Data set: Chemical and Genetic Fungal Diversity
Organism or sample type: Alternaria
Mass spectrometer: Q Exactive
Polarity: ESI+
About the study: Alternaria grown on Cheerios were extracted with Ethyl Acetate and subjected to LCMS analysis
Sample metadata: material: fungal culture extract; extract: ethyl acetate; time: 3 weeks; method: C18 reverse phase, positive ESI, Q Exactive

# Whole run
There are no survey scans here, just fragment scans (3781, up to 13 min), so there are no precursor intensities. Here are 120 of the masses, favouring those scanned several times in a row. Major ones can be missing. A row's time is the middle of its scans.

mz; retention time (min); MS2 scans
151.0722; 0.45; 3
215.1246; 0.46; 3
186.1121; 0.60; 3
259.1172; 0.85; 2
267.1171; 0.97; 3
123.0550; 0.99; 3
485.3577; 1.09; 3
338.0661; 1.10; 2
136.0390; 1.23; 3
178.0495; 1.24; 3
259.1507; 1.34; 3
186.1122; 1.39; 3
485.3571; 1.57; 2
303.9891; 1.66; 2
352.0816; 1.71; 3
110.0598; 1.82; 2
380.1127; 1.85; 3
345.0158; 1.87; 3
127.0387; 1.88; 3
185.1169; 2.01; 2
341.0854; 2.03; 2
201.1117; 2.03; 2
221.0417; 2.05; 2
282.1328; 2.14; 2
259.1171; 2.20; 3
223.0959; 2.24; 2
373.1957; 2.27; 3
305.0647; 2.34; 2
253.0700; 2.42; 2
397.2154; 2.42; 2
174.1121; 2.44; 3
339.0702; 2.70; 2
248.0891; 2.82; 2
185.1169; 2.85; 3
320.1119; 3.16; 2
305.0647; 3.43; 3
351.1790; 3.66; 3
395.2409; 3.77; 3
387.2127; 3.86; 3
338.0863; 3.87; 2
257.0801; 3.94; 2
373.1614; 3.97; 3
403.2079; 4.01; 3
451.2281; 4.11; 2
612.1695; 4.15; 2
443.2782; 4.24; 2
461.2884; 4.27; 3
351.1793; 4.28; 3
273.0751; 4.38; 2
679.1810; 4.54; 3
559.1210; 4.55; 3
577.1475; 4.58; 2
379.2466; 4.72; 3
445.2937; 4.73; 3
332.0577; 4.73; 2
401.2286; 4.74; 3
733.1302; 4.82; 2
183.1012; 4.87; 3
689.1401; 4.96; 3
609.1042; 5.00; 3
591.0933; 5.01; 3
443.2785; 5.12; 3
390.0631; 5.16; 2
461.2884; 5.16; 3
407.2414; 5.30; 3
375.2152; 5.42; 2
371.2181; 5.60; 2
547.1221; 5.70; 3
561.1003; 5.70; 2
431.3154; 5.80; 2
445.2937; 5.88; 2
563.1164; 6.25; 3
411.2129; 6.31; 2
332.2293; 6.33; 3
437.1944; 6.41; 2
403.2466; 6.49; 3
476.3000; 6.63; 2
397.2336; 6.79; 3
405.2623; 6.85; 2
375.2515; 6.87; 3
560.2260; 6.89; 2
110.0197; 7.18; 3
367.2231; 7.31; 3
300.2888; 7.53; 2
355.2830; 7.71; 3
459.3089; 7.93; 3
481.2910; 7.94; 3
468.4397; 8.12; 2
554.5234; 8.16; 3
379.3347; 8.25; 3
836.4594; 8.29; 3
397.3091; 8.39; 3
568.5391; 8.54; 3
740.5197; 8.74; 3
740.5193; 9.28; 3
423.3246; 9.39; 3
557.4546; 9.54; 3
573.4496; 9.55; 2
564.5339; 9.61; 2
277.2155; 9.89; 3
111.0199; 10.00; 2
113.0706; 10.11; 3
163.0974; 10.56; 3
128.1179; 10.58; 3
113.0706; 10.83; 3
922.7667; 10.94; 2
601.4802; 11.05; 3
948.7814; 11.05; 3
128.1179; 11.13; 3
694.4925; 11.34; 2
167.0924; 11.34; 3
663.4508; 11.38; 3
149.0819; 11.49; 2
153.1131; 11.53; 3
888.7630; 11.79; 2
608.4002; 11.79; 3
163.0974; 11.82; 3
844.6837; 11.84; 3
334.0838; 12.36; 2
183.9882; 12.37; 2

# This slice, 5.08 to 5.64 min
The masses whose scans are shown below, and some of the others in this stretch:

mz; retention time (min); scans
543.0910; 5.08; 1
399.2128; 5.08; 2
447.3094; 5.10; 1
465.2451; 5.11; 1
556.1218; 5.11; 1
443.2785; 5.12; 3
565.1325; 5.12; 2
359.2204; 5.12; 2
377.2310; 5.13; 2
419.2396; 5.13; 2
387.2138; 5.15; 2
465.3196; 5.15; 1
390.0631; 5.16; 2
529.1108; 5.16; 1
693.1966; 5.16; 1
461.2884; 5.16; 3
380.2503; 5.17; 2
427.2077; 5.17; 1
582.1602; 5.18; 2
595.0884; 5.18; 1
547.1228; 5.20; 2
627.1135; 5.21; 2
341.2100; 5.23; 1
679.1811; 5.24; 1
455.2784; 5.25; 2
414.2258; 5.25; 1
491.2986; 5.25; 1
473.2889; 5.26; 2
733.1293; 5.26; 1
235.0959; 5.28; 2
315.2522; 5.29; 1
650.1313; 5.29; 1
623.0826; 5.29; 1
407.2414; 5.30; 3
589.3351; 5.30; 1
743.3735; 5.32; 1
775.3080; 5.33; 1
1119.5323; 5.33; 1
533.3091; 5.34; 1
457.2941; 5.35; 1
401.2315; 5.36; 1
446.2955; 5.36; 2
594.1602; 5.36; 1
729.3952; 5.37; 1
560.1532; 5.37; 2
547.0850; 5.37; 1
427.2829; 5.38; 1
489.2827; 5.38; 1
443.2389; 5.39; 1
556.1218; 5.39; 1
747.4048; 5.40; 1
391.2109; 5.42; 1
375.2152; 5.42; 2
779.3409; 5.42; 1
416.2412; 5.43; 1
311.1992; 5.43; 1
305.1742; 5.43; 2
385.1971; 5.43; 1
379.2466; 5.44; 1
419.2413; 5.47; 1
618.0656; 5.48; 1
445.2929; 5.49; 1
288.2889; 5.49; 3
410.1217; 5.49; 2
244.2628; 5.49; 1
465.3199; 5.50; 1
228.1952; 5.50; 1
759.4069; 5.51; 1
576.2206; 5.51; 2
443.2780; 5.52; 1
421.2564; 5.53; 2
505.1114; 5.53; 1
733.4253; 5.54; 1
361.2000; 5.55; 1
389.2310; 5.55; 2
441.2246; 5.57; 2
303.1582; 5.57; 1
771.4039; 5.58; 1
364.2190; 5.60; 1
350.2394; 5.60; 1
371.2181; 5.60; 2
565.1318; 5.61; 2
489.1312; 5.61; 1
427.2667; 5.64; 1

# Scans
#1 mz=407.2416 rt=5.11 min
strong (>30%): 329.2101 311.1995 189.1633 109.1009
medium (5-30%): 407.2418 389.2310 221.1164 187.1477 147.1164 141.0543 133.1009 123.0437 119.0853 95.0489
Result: Ion C23H35O6+, likely [M+H]+ of C23H34O6; structure open. Confidence 0.95.
Annotated peaks: 407.2418 = precursor | 389.2310 = C23H33O5+ | 329.2101 = C21H29O3+ | 311.1995 = C21H27O2+ | 221.1164 = C13H17O3+ | 189.1633 = C14H21+ | 187.1477 = C14H19+ | 147.1164 = C11H15+ | 141.0543 = C7H9O3+ | 133.1009 = C10H13+ | 123.0437 = C7H7O2+ | 119.0853 = C9H11+ | 109.1009 = C8H13+ | 95.0489 = C6H7O+

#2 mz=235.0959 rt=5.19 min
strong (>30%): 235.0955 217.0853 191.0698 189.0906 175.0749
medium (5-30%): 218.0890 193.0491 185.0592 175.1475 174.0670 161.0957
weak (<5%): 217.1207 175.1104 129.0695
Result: Ion C13H15O4+, likely [M+H]+ of C13H14O4; structure open. Confidence 0.83.
Annotated peaks: 235.0955 = precursor | 217.0853 = C13H13O3+ | 193.0491 = C10H9O4+ | 191.0698 = C11H11O3+ | 189.0906 = C12H13O2+ | 185.0592 = C12H9O2+ | 175.0749 = C11H11O2+ | 174.0670 = C11H10O2+• | 161.0957 = C11H13O+ | 129.0695 = C10H9+

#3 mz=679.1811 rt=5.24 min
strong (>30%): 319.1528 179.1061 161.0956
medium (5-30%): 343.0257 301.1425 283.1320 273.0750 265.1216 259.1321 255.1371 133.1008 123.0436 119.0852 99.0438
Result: Low-mass fragments fit 133.1008 C10H13+, 123.0436 C7H7O2+, 119.0852 C9H11+, 99.0438 C5H7O2+. Formula candidates: C26H35N2O19+, score 0.50; C29H36NaO17+, score 0.14. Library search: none.

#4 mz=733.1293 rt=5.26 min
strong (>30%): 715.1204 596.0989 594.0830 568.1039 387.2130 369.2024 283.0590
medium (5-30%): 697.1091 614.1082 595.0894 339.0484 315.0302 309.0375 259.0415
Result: Precursor loses H2O to 715.1204, 2 H2O to 697.1091. No formula scored well. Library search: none.

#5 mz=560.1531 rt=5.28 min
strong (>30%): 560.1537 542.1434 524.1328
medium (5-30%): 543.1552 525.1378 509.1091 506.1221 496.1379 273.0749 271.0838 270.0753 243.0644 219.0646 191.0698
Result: [M+H]+ of C30H25NO10; a weak lead is COc1cc(O)c2c(c1)C1=CC3=Nc4cc(C)c(-c5cc(OC)cc(O)c5C(=O)O)cc4OC3(O)CC1(C)OC2=O or something close to it. Confidence 0.52. Likely class: Benzoxazines.
Annotated peaks: 560.1537 = precursor | 542.1434 = C30H24NO9+ | 524.1328 = C30H22NO8+ | 509.1091 = C29H19NO8+• | 506.1221 = C30H20NO7+ | 496.1379 = C29H22NO7+ | 273.0749 = C15H13O5+ | 271.0838 = C15H13NO4+• | 270.0753 = C15H12NO4+ | 243.0644 = C14H11O4+ | 219.0646 = C12H11O4+ | 191.0698 = C11H11O3+
Ranked candidates for C30H25NO10 [M+H]+: COc1cc(O)c2c(c1)C1=CC3=Nc4cc(C)c(-c5cc(OC)cc(O)c5C(=O)O)cc4OC3(O)CC1(C)OC2=O, p=0.41 | something else, p=0.59

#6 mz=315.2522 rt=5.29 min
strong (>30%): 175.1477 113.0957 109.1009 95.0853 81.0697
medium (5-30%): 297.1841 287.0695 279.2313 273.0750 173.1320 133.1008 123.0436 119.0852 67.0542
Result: Ion C18H35O4+, likely [M+H]+ of C18H34O4; structure open. Confidence 0.77.
Annotated peaks: 279.2313 = C18H31O2+ | 173.1320 = C13H17+ | 133.1008 = C10H13+ | 123.0436 = C7H7O2+ | 119.0852 = C9H11+ | 113.0957 = C7H13O+ | 109.1009 = C8H13+ | 95.0853 = C7H11+ | 81.0697 = C6H9+ | 67.0542 = C5H7+

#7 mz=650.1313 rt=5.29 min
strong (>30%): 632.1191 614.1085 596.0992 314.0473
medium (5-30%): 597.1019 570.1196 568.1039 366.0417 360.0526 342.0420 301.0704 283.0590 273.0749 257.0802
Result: Precursor loses 3 H2O to 596.0992. Formula candidates: C26H32BrF3N3O8+, score 0.72; C32H28NO12S+, score 0.28. The first would be C26H31BrF3N3O8 as [M+H]+. If C26H32BrF3N3O8+: assigned ions: 632.1191 C26H30BrF3N3O7+, 614.1085 C26H28BrF3N3O6+, 596.0992 C26H26BrF3N3O5+, 570.1196 C25H28BrF3N3O4+, 568.1039 C25H26BrF3N3O4+, 283.0590 C16H11O5+, 273.0749 C15H13O5+, 257.0802 C15H13O4+. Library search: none.

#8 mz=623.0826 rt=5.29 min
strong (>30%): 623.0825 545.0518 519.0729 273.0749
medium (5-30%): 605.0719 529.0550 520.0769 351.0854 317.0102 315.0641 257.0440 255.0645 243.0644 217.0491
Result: Precursor loses H2O to 605.0719. No formula scored well. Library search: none.

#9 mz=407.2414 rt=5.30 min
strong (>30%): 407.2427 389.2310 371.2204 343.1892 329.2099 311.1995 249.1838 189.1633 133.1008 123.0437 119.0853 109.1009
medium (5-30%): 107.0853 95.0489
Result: Ion formula C23H35O6+; adduct and structure open. Confidence 1.00.
Annotated peaks: 407.2427 = precursor | 389.2310 = C23H33O5+ | 371.2204 = C23H31O4+ | 343.1892 = C21H27O4+ | 329.2099 = C21H29O3+ | 311.1995 = C21H27O2+ | 249.1838 = C16H25O2+ | 189.1633 = C14H21+ | 133.1008 = C10H13+ | 123.0437 = C7H7O2+ | 119.0853 = C9H11+ | 109.1009 = C8H13+ | 107.0853 = C8H11+ | 95.0489 = C6H7O+

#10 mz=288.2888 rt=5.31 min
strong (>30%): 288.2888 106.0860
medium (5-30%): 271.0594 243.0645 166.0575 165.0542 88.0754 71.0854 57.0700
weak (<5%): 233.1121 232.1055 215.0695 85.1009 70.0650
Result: Ion formula C17H38NO2+; adduct and structure open. Confidence 0.94.
Annotated peaks: 288.2888 = precursor | 106.0860 = C4H12NO2+ | 88.0754 = C4H10NO+ | 85.1009 = C6H13+ | 71.0854 = C5H11+ | 70.0650 = C4H8N+ | 57.0700 = C4H9+
Ranked candidates for C17H34O2 [M+NH4]+: Methyl hexadecanoate, CCCCCCCCCCCCCCCC(=O)OC, p=0.25 | FA 17:0, CCCCCCCCCCCCCCCCC(=O)O, p=0.13 | something else, p=0.62

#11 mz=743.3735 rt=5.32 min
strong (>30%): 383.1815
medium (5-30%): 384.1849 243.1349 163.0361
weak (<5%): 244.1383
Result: Best ion formula, uncertain: C42H56NaO10+. Confidence 0.87. Likely class: Naphthopyrans.
Annotated peaks: 383.1815 = C21H28NaO5+ | 243.1349 = C14H20NaO2+ | 163.0361 = C7H8NaO3+

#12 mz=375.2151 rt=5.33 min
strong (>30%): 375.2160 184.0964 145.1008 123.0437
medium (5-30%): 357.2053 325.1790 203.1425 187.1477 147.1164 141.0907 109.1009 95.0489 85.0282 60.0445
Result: Ion formula C22H31O5+; adduct and structure open. Confidence 1.00.
Annotated peaks: 375.2160 = precursor | 357.2053 = C22H29O4+ | 325.1790 = C21H25O3+ | 203.1425 = C14H19O+ | 187.1477 = C14H19+ | 147.1164 = C11H15+ | 145.1008 = C11H13+ | 141.0907 = C8H13O2+ | 123.0437 = C7H7O2+ | 109.1009 = C8H13+ | 95.0489 = C6H7O+ | 85.0282 = C4H5O2+

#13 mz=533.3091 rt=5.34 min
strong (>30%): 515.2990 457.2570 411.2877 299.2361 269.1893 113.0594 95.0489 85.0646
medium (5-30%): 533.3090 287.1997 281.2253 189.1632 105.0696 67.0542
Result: Ion formula C30H45O8+; adduct and structure open. Confidence 0.99.
Annotated peaks: 533.3090 = precursor | 515.2990 = C30H43O7+ | 457.2570 = C27H37O6+ | 411.2877 = C27H39O3+ | 299.2361 = C21H31O+ | 287.1997 = C19H27O2+ | 281.2253 = C21H29+ | 269.1893 = C19H25O+ | 189.1632 = C14H21+ | 113.0594 = C6H9O2+ | 105.0696 = C8H9+ | 95.0489 = C6H7O+ | 85.0646 = C5H9O+ | 67.0542 = C5H7+

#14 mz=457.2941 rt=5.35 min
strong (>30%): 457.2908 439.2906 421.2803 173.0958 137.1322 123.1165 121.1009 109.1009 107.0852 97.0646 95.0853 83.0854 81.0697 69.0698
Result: Formula candidates: C28H41O5+, score 0.75. If C28H41O5+: fragments: 173.0958 C12H13O+, 137.1322 C10H17+, 123.1165 C9H15+, 109.1009 C8H13+, 107.0852 C8H11+, 97.0646 C6H9O+, 95.0853 C7H11+, 83.0854 C6H11+, 81.0697 C6H9+, 69.0698 C5H9+. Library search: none.

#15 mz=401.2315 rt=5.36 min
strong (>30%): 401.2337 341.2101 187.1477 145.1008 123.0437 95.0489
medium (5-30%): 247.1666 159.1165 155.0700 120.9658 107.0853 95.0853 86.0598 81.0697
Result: Precursor loses C2H4O2 to 341.2101. Low-mass fragments fit 159.1165 C12H15+, 155.0700 C8H11O3+, 145.1008 C11H13+, 123.0437 C7H7O2+, 107.0853 C8H11+, 95.0853 C7H11+, 95.0489 C6H7O+, 86.0598 C4H8NO+, 81.0697 C6H9+. No formula scored well. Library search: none.

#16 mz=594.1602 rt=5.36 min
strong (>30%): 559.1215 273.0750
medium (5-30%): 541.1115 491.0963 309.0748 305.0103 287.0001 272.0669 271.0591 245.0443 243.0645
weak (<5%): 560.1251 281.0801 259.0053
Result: Ion C30H28NO12+, likely [M+NH4]+ of C30H24O12; structure open. Confidence 0.80.
Annotated peaks: 559.1215 = C30H23O11+ | 541.1115 = C30H21O10+ | 491.0963 = C26H19O10+ | 309.0748 = C18H13O5+ | 281.0801 = C17H13O4+ | 273.0750 = C15H13O5+ | 272.0669 = C15H12O5+• | 271.0591 = C15H11O5+ | 245.0443 = C13H9O5+ | 243.0645 = C14H11O4+

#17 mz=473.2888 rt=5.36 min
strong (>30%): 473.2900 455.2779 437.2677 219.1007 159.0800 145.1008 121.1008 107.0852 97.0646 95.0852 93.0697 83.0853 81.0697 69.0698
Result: Ion formula C28H41O6+; adduct and structure open. Confidence 1.00.
Annotated peaks: 473.2900 = precursor | 455.2779 = C28H39O5+ | 437.2677 = C28H37O4+ | 219.1007 = C13H15O3+ | 159.0800 = C11H11O+ | 145.1008 = C11H13+ | 107.0852 = C8H11+ | 97.0646 = C6H9O+ | 95.0852 = C7H11+ | 93.0697 = C7H9+ | 83.0853 = C6H11+ | 81.0697 = C6H9+ | 69.0698 = C5H9+

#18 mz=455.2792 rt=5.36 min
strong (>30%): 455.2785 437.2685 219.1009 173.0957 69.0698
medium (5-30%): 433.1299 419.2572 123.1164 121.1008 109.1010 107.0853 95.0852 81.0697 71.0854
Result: Ion formula C28H39O5+; adduct and structure open. Confidence 0.98.
Annotated peaks: 455.2785 = precursor | 437.2685 = C28H37O4+ | 419.2572 = C28H35O3+ | 219.1009 = C13H15O3+ | 173.0957 = C12H13O+ | 123.1164 = C9H15+ | 109.1010 = C8H13+ | 107.0853 = C8H11+ | 95.0852 = C7H11+ | 81.0697 = C6H9+ | 71.0854 = C5H11+ | 69.0698 = C5H9+

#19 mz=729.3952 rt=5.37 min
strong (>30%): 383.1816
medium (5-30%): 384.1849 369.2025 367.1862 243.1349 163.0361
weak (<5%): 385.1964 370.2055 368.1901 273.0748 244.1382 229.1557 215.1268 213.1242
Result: Best ion formula, uncertain: C42H58NaO9+. Another ion of the same compound would help confirm this. Confidence 0.85.
Annotated peaks: 383.1816 = C21H28NaO5+ | 369.2025 = C21H30NaO4+ | 367.1862 = C21H28NaO4+ | 243.1349 = C14H20NaO2+ | 229.1557 = C14H22NaO+ | 163.0361 = C7H8NaO3+

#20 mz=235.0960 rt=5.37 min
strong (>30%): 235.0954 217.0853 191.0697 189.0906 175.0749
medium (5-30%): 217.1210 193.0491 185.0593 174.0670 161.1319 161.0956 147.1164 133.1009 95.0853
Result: Ion C13H15O4+, likely [M+H]+ of C13H14O4; structure open. Confidence 0.83.
Annotated peaks: 235.0954 = precursor | 217.0853 = C13H13O3+ | 193.0491 = C10H9O4+ | 191.0697 = C11H11O3+ | 189.0906 = C12H13O2+ | 185.0593 = C12H9O2+ | 175.0749 = C11H11O2+ | 174.0670 = C11H10O2+• | 161.0956 = C11H13O+ | 147.1164 = C11H15+ | 133.1009 = C10H13+ | 95.0853 = C7H11+

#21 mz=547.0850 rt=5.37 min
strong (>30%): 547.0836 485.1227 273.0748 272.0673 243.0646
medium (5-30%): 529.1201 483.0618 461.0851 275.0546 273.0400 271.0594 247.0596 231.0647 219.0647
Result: Ion C28H19O12+, likely [M+H]+ of C28H18O12; structure open. Confidence 0.93.
Annotated peaks: 547.0836 = precursor | 461.0851 = C25H17O9+ | 275.0546 = C14H11O6+ | 272.0673 = C15H12O5+• | 271.0594 = C15H11O5+ | 247.0596 = C13H11O5+ | 243.0646 = C14H11O4+ | 231.0647 = C13H11O4+ | 219.0647 = C12H11O4+

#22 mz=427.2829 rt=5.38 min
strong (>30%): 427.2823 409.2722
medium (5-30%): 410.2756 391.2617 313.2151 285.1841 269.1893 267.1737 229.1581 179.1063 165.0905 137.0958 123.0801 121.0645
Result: Ion formula C27H39O4+; adduct and structure open. Confidence 1.00.
Annotated peaks: 427.2823 = precursor | 409.2722 = C27H37O3+ | 391.2617 = C27H35O2+ | 313.2151 = C21H29O2+ | 285.1841 = C19H25O2+ | 269.1893 = C19H25O+ | 267.1737 = C19H23O+ | 229.1581 = C16H21O+ | 179.1063 = C11H15O2+ | 165.0905 = C10H13O2+ | 137.0958 = C9H13O+ | 123.0801 = C8H11O+ | 121.0645 = C8H9O+

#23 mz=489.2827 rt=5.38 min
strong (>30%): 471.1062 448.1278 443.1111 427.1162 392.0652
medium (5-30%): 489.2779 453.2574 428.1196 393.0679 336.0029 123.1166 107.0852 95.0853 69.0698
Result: Ion formula C28H41O7+; adduct and structure open. This scan alone may not settle the call. Some main peaks are unassigned, so the spectrum may be mixed.

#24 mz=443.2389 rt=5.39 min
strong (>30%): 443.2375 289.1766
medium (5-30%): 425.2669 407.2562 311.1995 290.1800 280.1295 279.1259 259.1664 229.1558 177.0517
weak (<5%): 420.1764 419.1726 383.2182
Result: Ion C24H36NaO6+, likely [M+Na]+ of C24H36O6; structure open. Confidence 0.95. Likely class: Prenol lipids.
Annotated peaks: 443.2375 = precursor | 383.2182 = C22H32NaO4+ | 311.1995 = C21H27O2+ | 289.1766 = C16H26NaO3+ | 259.1664 = C15H24NaO2+ | 229.1558 = C14H22NaO+ | 177.0517 = C8H10NaO3+

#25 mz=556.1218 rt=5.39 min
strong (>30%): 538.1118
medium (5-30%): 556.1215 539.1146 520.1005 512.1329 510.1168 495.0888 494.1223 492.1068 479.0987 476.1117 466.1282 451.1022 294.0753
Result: Ion formula C30H22NO10+; adduct and structure open. Confidence 0.99.
Annotated peaks: 556.1215 = precursor | 538.1118 = C30H20NO9+ | 520.1005 = C30H18NO8+ | 512.1329 = C29H22NO8+ | 510.1168 = C29H20NO8+ | 494.1223 = C29H20NO7+ | 492.1068 = C29H18NO7+ | 476.1117 = C29H18NO6+ | 466.1282 = C28H20NO6+ | 451.1022 = C24H19O9+ | 294.0753 = C17H12NO4+

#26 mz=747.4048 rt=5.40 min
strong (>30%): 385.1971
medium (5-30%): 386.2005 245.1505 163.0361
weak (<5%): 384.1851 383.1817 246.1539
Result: Ion formula C42H60NaO10+; adduct and structure open. Confidence 0.97. Likely class: Naphthopyrans.
Annotated peaks: 385.1971 = C21H30NaO5+ | 245.1505 = C14H22NaO2+ | 163.0361 = C7H8NaO3+

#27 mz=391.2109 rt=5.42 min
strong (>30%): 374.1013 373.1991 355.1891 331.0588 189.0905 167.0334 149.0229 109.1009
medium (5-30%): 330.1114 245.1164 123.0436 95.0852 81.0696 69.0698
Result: Ion C22H31O6+, likely [M+H]+ of C22H30O6; structure open. Confidence 0.92.
Annotated peaks: 373.1991 = C22H29O5+ | 355.1891 = C22H27O4+ | 245.1164 = C15H17O3+ | 189.0905 = C12H13O2+ | 167.0334 = C8H7O4+ | 149.0229 = C8H5O3+ | 123.0436 = C7H7O2+ | 109.1009 = C8H13+ | 95.0852 = C7H11+ | 81.0696 = C6H9+ | 69.0698 = C5H9+
Ranked candidates for C22H30O6 [M+H]+: CC(=CCc1cc(C(=O)O)cc(O)c1O)CCC=C(C)CCCC(C)C(=O)O (in silico), p=0.12 | something else, p=0.88

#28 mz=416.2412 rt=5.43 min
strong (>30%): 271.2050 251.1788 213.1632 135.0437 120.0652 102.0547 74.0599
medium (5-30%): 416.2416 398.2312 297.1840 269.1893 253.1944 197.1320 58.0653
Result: Ion formula C24H34NO5+; adduct and structure open. Confidence 0.99.
Annotated peaks: 416.2416 = precursor | 398.2312 = C24H32NO4+ | 297.1840 = C20H25O2+ | 271.2050 = C19H27O+ | 269.1893 = C19H25O+ | 253.1944 = C19H25+ | 251.1788 = C19H23+ | 213.1632 = C16H21+ | 197.1320 = C15H17+ | 135.0437 = C8H7O2+ | 120.0652 = C4H10NO3+ | 102.0547 = C4H8NO2+ | 74.0599 = C3H8NO+ | 58.0653 = C3H8N+

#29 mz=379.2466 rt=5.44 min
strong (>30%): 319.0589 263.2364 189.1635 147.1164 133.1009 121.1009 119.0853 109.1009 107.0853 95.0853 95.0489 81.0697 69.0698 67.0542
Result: Ion C22H35O5+, likely [M+H]+ of C22H34O5; structure open. Confidence 0.93. Likely class: Prenol lipids.
Annotated peaks: 263.2364 = C18H31O+ | 189.1635 = C14H21+ | 147.1164 = C11H15+ | 133.1009 = C10H13+ | 119.0853 = C9H11+ | 109.1009 = C8H13+ | 107.0853 = C8H11+ | 95.0853 = C7H11+ | 95.0489 = C6H7O+ | 81.0697 = C6H9+ | 69.0698 = C5H9+ | 67.0542 = C5H7+

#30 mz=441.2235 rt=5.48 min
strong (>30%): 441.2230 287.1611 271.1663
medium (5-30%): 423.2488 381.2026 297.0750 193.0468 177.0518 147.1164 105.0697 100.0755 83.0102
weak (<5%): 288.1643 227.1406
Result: Ion C24H34NaO6+, likely [M+Na]+ of C24H34O6; structure open. Confidence 0.99.
Annotated peaks: 441.2230 = precursor | 381.2026 = C22H30NaO4+ | 287.1611 = C16H24NaO3+ | 271.1663 = C16H24NaO2+ | 227.1406 = C14H20NaO+ | 193.0468 = C8H10NaO4+ | 177.0518 = C8H10NaO3+ | 147.1164 = C11H15+ | 105.0697 = C8H9+ | 83.0102 = C2H4NaO2+

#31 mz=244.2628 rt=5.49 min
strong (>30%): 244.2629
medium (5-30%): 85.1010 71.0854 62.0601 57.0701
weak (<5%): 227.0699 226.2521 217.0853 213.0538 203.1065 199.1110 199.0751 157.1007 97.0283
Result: Ion C15H34NO+, likely [M+H]+ of C15H33NO; structure open. Confidence 0.97.
Annotated peaks: 244.2629 = precursor | 85.1010 = C6H13+ | 71.0854 = C5H11+ | 62.0601 = C2H8NO+ | 57.0701 = C4H9+
Ranked candidates for C15H33NO [M+H]+: 2-(tridecan-2-ylamino)ethanol, CCCCCCCCCCCC(C)NCCO, p=0.15 | something else, p=0.85

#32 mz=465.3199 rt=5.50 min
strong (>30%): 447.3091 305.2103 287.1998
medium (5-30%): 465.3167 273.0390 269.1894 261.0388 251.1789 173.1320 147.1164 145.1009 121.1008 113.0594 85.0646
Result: Ion formula C27H45O6+; adduct and structure open. Confidence 1.00. Likely class: Steroids and steroid derivatives.
Annotated peaks: 465.3167 = precursor | 447.3091 = C27H43O5+ | 305.2103 = C19H29O3+ | 287.1998 = C19H27O2+ | 251.1789 = C19H23+ | 173.1320 = C13H17+ | 147.1164 = C11H15+ | 145.1009 = C11H13+ | 113.0594 = C6H9O2+ | 85.0646 = C5H9O+

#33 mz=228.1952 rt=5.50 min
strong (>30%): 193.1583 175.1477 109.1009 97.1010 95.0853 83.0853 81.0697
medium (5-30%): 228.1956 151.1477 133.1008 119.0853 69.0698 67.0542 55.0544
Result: Ion formula C13H26NO2+; adduct and structure open. Confidence 1.00. Likely class: Fatty Acyls.
Annotated peaks: 228.1956 = precursor | 193.1583 = C13H21O+ | 175.1477 = C13H19+ | 151.1477 = C11H19+ | 133.1008 = C10H13+ | 119.0853 = C9H11+ | 109.1009 = C8H13+ | 97.1010 = C7H13+ | 95.0853 = C7H11+ | 83.0853 = C6H11+ | 81.0697 = C6H9+ | 69.0698 = C5H9+ | 67.0542 = C5H7+ | 55.0544 = C4H7+

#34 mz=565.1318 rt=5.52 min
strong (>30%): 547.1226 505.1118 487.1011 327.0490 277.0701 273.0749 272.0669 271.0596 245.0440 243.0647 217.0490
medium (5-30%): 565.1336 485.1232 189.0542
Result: Ion formula C29H25O12+; adduct and structure open. Confidence 1.00.
Annotated peaks: 565.1336 = precursor | 547.1226 = C29H23O11+ | 505.1118 = C27H21O10+ | 487.1011 = C27H19O9+ | 485.1232 = C28H21O8+ | 327.0490 = C17H11O7+ | 277.0701 = C14H13O6+ | 273.0749 = C15H13O5+ | 272.0669 = C15H12O5+• | 271.0596 = C15H11O5+ | 245.0440 = C13H9O5+ | 243.0647 = C14H11O4+ | 217.0490 = C12H9O4+ | 189.0542 = C11H9O3+

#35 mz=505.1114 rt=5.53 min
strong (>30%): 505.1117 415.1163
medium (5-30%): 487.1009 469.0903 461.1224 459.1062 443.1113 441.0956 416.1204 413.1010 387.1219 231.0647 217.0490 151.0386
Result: Ion formula C27H21O10+; adduct and structure open. Confidence 0.97.
Annotated peaks: 505.1117 = precursor | 487.1009 = C27H19O9+ | 469.0903 = C27H17O8+ | 461.1224 = C26H21O8+ | 459.1062 = C26H19O8+ | 443.1113 = C26H19O7+ | 441.0956 = C26H17O7+ | 415.1163 = C25H19O6+ | 413.1010 = C25H17O6+ | 387.1219 = C24H19O5+ | 231.0647 = C13H11O4+ | 217.0490 = C12H9O4+ | 151.0386 = C8H7O3+

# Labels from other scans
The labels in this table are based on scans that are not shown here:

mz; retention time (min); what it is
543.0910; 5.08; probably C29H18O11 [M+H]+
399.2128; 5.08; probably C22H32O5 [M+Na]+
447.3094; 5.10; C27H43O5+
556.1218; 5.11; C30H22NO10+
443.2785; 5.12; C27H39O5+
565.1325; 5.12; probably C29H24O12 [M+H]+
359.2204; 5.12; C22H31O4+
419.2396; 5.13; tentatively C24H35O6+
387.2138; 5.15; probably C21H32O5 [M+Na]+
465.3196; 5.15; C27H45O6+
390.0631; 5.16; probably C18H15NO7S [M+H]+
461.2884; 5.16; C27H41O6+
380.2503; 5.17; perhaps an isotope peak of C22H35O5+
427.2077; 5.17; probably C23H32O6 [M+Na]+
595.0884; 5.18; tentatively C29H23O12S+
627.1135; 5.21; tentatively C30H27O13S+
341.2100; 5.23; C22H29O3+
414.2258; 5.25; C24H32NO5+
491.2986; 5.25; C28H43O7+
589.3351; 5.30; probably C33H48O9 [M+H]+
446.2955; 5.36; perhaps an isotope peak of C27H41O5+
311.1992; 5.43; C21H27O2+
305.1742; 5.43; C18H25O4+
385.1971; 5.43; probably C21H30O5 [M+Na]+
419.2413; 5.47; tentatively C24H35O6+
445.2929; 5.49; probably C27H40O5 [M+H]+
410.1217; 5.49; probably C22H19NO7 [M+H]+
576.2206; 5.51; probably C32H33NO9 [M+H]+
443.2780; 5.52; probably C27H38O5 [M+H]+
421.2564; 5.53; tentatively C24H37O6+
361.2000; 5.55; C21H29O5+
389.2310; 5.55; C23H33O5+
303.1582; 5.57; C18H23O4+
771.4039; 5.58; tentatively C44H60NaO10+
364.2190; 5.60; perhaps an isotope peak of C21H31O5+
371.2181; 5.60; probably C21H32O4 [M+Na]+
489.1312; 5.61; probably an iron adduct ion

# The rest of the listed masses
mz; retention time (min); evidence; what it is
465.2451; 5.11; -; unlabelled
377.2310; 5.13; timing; probably [M+H]+ of the molecule that gives 399.2128 (C22H32O5)
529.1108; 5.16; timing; probably [M+H-2H2O]+ of the molecule that gives 565.1325 (C29H24O12)
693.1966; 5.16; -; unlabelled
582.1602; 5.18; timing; probably [M+NH4]+ of the molecule that gives 565.1325 (C29H24O12)
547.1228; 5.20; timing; probably [M+H-H2O]+ of the molecule that gives 565.1325 (C29H24O12)
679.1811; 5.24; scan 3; unlabelled
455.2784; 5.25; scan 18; C28H39O5+
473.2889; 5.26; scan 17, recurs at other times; C28H41O6+ (perhaps background, or a peak's tail)
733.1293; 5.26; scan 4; unlabelled
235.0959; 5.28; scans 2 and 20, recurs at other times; probably C13H14O4 [M+H]+ (perhaps background, or a peak's tail)
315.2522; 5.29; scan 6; probably C18H34O4 [M+H]+
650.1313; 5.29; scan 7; unlabelled
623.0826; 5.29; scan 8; unlabelled
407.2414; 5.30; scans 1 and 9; probably C23H34O6 [M+H]+
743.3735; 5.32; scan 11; tentatively C42H56NaO10+
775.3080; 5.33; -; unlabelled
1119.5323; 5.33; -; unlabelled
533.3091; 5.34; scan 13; C30H45O8+
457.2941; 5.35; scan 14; unlabelled
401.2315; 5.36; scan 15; unlabelled
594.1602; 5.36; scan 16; probably C30H24O12 [M+NH4]+
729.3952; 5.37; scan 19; tentatively C42H58NaO9+
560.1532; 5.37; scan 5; tentatively COc1cc(O)c2c(c1)C1=CC3=Nc4cc(C)c(-c5cc(OC)cc(O)c5C(=O)O)cc4OC3(O)CC1(C)OC2=O or an isomer, C30H25NO10 [M+H]+
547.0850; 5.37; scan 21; probably C28H18O12 [M+H]+
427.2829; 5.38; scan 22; C27H39O4+
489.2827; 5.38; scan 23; probably C28H41O7+ (the spectrum may be mixed)
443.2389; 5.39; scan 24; probably C24H36O6 [M+Na]+
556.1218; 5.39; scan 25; C30H22NO10+
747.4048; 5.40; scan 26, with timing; probably [2M+Na]+ of the molecule that gives 385.1971 (C21H30O5)
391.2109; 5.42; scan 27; probably C22H30O6 [M+H]+
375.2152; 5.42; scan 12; C22H31O5+
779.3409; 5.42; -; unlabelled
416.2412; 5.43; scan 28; C24H34NO5+
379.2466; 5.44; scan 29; probably C22H34O5 [M+H]+
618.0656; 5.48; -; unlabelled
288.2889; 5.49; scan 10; C17H38NO2+
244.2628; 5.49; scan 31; probably C15H33NO [M+H]+
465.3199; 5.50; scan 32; C27H45O6+
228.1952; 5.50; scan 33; C13H26NO2+
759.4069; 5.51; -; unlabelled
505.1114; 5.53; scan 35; C27H21O10+
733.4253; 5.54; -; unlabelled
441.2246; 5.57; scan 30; probably C24H34O6 [M+Na]+
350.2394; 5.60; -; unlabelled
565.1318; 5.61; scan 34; C29H25O12+
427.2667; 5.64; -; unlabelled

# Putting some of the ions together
- At 5.08 min, 2 masses probably come from one molecule, C22H32O5: 399.2128 [M+Na]+ and 377.2310 [M+H]+.
- At 5.12 min, 4 masses probably come from one molecule, C29H24O12: 565.1325 [M+H]+, 582.1602 [M+NH4]+, 547.1228 [M+H-H2O]+ and 529.1108 [M+H-2H2O]+.
- At 5.43 min, 2 masses probably come from one molecule, C21H30O5: 385.1971 [M+Na]+ and 747.4048 [2M+Na]+.